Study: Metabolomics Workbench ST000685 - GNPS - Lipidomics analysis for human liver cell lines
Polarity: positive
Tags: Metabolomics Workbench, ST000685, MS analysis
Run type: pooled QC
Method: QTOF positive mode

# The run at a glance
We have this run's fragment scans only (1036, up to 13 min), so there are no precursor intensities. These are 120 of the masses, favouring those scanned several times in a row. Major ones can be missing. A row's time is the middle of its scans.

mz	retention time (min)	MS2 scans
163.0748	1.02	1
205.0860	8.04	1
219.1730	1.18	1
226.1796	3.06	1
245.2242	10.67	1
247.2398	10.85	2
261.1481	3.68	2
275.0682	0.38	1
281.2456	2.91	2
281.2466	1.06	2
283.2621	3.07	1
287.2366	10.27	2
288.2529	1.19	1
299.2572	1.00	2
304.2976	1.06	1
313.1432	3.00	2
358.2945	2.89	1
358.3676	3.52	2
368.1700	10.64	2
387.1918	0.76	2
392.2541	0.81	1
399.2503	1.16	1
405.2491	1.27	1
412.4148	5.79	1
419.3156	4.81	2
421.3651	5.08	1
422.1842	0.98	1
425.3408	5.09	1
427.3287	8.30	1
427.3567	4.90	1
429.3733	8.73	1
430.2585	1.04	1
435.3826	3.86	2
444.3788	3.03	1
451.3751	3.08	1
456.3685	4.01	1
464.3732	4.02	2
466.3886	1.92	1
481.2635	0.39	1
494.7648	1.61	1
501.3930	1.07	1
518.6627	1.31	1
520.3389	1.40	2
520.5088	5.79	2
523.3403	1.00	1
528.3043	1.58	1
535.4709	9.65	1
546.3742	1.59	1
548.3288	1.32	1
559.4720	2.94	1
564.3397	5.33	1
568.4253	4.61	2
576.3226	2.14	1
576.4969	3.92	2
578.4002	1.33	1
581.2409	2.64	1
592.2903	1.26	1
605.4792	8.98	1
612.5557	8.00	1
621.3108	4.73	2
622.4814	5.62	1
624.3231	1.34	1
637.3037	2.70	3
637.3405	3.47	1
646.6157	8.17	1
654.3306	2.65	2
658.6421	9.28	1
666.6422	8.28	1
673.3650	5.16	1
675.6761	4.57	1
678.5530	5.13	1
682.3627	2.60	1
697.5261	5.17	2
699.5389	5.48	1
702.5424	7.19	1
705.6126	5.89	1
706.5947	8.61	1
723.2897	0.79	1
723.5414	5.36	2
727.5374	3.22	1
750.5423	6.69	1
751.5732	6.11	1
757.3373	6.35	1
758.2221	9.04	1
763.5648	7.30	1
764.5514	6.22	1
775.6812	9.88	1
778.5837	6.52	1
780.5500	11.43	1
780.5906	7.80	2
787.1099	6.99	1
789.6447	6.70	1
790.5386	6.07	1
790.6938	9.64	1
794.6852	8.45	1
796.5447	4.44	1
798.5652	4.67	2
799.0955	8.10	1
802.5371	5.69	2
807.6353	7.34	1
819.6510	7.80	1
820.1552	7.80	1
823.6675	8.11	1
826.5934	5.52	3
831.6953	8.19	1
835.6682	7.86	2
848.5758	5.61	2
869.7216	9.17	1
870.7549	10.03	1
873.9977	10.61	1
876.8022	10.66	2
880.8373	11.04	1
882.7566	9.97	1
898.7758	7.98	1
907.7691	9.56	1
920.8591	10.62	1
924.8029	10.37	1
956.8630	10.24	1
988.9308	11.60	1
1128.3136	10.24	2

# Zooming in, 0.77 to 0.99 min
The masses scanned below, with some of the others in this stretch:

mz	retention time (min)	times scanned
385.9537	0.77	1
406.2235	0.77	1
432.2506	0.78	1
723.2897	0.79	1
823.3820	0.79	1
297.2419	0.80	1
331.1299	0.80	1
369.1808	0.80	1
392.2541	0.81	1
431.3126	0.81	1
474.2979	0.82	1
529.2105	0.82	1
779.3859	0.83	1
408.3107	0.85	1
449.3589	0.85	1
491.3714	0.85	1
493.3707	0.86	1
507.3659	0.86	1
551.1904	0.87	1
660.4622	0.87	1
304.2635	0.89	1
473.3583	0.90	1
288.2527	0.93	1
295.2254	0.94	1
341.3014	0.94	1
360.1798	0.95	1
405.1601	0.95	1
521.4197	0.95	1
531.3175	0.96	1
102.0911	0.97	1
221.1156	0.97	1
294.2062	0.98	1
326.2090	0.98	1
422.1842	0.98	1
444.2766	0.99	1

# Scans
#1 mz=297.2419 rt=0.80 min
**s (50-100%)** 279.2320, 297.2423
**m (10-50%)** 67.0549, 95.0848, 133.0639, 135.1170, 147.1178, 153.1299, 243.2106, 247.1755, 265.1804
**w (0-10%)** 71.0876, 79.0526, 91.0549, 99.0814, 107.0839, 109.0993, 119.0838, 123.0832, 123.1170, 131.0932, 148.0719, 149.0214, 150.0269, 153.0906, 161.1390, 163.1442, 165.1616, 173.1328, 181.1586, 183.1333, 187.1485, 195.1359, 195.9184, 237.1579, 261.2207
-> Composition C18H33O3+; not identified further.
Fragment ions:
  67.0549 C5H7+
  91.0549 C7H7+
  95.0848 C7H11+
  123.1170 C9H15+
  133.0639 C9H9O+
  135.1170 C10H15+
  153.0906 C9H13O2+
  181.1586 C12H21O+
  243.2106 C18H27+ (loss of 3 H2O)
  261.2207 C18H29O+ (loss of 2 H2O)
  279.2320 C18H31O2+ (loss of H2O)
  297.2423 C18H33O3+ precursor

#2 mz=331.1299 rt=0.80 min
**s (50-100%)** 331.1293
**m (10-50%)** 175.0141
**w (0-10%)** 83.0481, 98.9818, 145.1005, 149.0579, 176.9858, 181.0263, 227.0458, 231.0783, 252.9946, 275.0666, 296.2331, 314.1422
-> Ion formula probably C15H24O6P+.
Fragment ions:
  83.0481 C5H7O+
  175.0141 C6H8O4P+
  227.0458 C10H12O4P+
  231.0783 C10H16O4P+
  275.0666 C11H16O6P+ (loss of C4H8)
  331.1293 C15H24O6P+ precursor
Candidates for C15H23O6P [M+H]+, with the chance of each:
  CCCCOP(=O)(OCC1(CO)COC1)Oc1ccccc1 (in silico), p=0.15
  none of these, p=0.85

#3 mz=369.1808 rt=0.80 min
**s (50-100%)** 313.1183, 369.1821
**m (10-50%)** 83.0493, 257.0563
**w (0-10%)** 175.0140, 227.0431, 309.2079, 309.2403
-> Ion formula probably C21H25N2O4+.
Fragment ions:
  83.0493 C5H7O+
  227.0431 C12H7N2O3+
  257.0563 C13H9N2O4+
  313.1183 C17H17N2O4+ (loss of C4H8)
  369.1821 C21H25N2O4+ precursor

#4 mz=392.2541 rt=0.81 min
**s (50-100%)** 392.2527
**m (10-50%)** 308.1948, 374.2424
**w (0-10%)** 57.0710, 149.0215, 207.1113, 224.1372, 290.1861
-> Likely formula C21H33N3O4 ([M+H]+, ion C21H34N3O4+).
Fragment ions:
  207.1113 C11H15N2O2+
  290.1861 C16H24N3O2+
  308.1948 C16H26N3O3+ (loss of C5H8O)
  374.2424 C21H32N3O3+ (loss of H2O)
  392.2527 C21H34N3O4+ precursor
Candidates for C21H33N3O4 [M+H]+, with the chance of each:
  CC(C)(C)C(=O)Nc1cc(NC(=O)C(C)(C)C)c(O)c(NC(=O)C(C)(C)C)c1 (in silico), p=0.19
  none of these, p=0.81

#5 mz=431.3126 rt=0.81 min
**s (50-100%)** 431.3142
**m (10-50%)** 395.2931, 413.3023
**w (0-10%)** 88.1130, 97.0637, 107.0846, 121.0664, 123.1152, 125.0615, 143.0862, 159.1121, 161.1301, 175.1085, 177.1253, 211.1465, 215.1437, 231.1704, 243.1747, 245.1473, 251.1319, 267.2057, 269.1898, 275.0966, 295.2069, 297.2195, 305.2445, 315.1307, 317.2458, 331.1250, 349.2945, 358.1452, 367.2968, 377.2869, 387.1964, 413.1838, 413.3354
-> Ion formula probably C27H43O4+. This scan alone may not settle the call.
Fragment ions:
  97.0637 C6H9O+
  107.0846 C8H11+
  143.0862 C11H11+
  211.1465 C16H19+
  215.1437 C15H19O+
  243.1747 C17H23O+
  269.1898 C19H25O+
  297.2195 C21H29O+
  317.2458 C21H33O2+
  367.2968 C26H39O+ (loss of CH2O2 + H2O)
  395.2931 C27H39O2+ (loss of 2 H2O)
  413.3023 C27H41O3+ (loss of H2O)
  431.3142 C27H43O4+ precursor

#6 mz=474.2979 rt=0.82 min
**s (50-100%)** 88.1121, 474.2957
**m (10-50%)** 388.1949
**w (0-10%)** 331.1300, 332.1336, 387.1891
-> Ion formula probably C24H45NO6P+. Another ion of the same compound would help confirm this.
Fragment ions:
  88.1121 C5H14N+
  331.1300 C15H24O6P+
  474.2957 C24H45NO6P+ precursor

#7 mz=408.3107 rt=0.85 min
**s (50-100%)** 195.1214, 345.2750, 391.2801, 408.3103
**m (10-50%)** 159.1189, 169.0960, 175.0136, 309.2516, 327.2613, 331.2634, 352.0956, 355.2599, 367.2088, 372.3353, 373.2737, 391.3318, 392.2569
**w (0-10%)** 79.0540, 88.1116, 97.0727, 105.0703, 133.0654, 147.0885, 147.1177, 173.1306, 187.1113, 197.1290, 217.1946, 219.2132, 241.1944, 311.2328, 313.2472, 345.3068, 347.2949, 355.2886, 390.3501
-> Neutral losses: H2O + NH3 to 373.2737. Small ions: 105.0703 C8H9+, 88.1116 C5H14N+, 79.0540 C6H7+.

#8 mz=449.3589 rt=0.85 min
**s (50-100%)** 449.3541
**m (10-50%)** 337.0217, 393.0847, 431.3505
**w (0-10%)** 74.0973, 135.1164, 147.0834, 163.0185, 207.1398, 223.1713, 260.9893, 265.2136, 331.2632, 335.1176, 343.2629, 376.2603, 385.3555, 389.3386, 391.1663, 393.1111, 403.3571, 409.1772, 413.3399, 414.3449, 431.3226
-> Neutral losses: C2H4O2 to 389.3386. Small ions: 135.1164 C10H15+.

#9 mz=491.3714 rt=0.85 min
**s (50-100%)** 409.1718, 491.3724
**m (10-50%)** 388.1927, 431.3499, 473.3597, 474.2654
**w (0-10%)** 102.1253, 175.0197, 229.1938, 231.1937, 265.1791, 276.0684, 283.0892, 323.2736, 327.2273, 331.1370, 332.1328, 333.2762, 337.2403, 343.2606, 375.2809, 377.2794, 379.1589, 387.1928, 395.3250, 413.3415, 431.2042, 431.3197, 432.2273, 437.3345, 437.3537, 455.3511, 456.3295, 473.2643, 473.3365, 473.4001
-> Neutral losses: H2O to 473.3597, 2 H2O to 455.3511, C2H4O2 to 431.3499.

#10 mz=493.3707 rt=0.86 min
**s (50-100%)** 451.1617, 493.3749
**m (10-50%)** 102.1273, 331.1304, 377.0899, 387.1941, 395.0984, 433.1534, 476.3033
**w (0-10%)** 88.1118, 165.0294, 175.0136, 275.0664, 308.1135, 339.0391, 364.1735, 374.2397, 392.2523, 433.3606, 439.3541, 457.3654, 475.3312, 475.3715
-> Small ions: 102.1273 C6H16N+, 88.1118 C5H14N+.

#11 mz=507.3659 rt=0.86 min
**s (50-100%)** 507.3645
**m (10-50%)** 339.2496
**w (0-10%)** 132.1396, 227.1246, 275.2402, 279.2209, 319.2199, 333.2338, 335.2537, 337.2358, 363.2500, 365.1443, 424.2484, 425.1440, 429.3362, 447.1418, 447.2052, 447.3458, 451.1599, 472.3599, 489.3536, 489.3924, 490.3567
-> Formula candidates: C28H52NaO6+, score 0.09. Neutral losses: H2O to 489.3536, C2H4O2 to 447.3458.

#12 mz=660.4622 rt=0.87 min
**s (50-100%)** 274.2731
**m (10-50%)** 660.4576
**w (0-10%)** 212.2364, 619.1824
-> Formula candidates: C35H67NO8P+, score 0.14; C42H62NO5+, score 0.11.

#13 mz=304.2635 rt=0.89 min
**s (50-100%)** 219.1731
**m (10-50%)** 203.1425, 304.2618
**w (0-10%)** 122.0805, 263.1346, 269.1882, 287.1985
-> Ion formula probably C20H34NO+. This spectrum alone may not be enough to confirm it.
Fragment ions:
  203.1425 C14H19O+
  219.1731 C15H23O+ (loss of C5H11N)
  304.2618 C20H34NO+ precursor

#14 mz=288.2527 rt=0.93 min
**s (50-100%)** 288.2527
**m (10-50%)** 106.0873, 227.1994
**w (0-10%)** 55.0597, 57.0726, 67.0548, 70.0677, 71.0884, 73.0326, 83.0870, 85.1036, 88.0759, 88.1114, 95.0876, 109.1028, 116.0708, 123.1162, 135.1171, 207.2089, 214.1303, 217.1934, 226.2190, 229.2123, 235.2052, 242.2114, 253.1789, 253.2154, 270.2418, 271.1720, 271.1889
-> Composition C16H34NO3+; not identified further. This scan alone may not settle the call.
Fragment ions:
  67.0548 C5H7+
  88.0759 C4H10NO+
  88.1114 C5H14N+
  116.0708 C5H10NO2+
  123.1162 C9H15+
  135.1171 C10H15+
  217.1934 C16H25+
  227.1994 C14H27O2+ (loss of C2H7NO)
  235.2052 C16H27O+ (loss of 2 H2O + NH3)
  242.2114 C14H28NO2+ (loss of C2H6O)
  253.2154 C16H29O2+ (loss of H2O + NH3)
  270.2418 C16H32NO2+ (loss of H2O)
  288.2527 C16H34NO3+ precursor

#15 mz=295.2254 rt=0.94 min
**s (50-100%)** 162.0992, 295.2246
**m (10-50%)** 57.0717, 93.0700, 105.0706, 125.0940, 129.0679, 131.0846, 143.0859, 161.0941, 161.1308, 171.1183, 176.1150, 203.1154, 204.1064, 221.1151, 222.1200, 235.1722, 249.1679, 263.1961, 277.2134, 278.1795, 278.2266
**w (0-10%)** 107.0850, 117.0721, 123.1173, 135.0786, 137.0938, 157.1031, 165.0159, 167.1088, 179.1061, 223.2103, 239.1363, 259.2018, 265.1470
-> Ion formula probably C18H31O3+. This scan alone may not settle the call.

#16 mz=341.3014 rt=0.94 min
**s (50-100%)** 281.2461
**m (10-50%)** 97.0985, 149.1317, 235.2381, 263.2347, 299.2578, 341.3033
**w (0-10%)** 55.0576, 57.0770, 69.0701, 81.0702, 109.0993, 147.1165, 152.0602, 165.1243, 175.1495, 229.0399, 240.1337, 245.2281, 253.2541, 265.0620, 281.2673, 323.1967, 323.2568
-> No annotation.

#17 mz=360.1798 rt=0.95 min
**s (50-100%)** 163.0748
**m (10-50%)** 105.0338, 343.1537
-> Tentatively Di(propylene glycol) dibenzoate, CC(COCC(C)OC(=O)c1ccccc1)OC(=O)c1ccccc1 or a related isomer (C20H22O5, [M+NH4]+).
Fragment ions:
  105.0338 C7H5O+
  163.0748 C10H11O2+
  343.1537 C20H23O5+ (loss of NH3)
Candidates for C20H22O5 [M+NH4]+, with the chance of each:
  Di(propylene glycol) dibenzoate, CC(COCC(C)OC(=O)c1ccccc1)OC(=O)c1ccccc1, p=0.29
  2-(2-benzoyloxypropoxy)propyl benzoate, CC(COC(=O)c1ccccc1)OCC(C)OC(=O)c1ccccc1, p=0.10
  2-(1-benzoyloxypropan-2-yloxy)propyl benzoate, CC(COC(=O)c1ccccc1)OC(C)COC(=O)c1ccccc1, p=0.08
  3-(3-benzoyloxypropoxy)propyl benzoate, O=C(OCCCOCCCOC(=O)c1ccccc1)c1ccccc1, p=0.07
  none of these, p=0.46

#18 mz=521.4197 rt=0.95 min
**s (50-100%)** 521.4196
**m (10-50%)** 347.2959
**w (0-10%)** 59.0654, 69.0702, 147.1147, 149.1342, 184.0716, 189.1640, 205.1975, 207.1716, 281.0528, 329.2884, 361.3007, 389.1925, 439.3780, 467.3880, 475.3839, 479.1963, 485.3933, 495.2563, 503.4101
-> Ion formula probably C32H57O5+.
Fragment ions:
  69.0702 C5H9+
  189.1640 C14H21+
  347.2959 C23H39O2+
  439.3780 C27H51O4+ (loss of C5H6O)
  467.3880 C32H51O2+ (loss of 3 H2O)
  503.4101 C32H55O4+ (loss of H2O)
  521.4196 C32H57O5+ precursor

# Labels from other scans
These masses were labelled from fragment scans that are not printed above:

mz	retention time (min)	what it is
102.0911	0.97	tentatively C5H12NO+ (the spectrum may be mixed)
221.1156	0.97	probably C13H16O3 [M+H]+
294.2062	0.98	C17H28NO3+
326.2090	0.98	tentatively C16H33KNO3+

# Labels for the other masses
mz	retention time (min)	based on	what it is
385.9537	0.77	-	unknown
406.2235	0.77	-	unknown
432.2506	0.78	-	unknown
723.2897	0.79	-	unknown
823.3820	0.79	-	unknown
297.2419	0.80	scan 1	C18H33O3+
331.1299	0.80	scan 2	tentatively C15H24O6P+
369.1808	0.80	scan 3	tentatively C21H25N2O4+
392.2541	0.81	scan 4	probably C21H33N3O4 [M+H]+
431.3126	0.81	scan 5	tentatively C27H43O4+
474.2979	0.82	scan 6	tentatively C24H45NO6P+
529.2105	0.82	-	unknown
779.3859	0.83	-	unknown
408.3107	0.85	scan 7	unknown
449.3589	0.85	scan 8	unknown
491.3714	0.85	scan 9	unknown
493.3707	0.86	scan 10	unknown
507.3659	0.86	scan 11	unknown
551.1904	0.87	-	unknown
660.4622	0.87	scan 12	unknown
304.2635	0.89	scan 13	tentatively C20H34NO+
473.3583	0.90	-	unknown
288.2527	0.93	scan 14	probably C16H34NO3+
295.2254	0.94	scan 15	tentatively C18H31O3+
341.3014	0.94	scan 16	unknown
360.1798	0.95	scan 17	tentatively Di(propylene glycol) dibenzoate or an isomer, C20H22O5 [M+NH4]+, usually a lab contaminant
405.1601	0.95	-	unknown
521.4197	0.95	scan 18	tentatively C32H57O5+
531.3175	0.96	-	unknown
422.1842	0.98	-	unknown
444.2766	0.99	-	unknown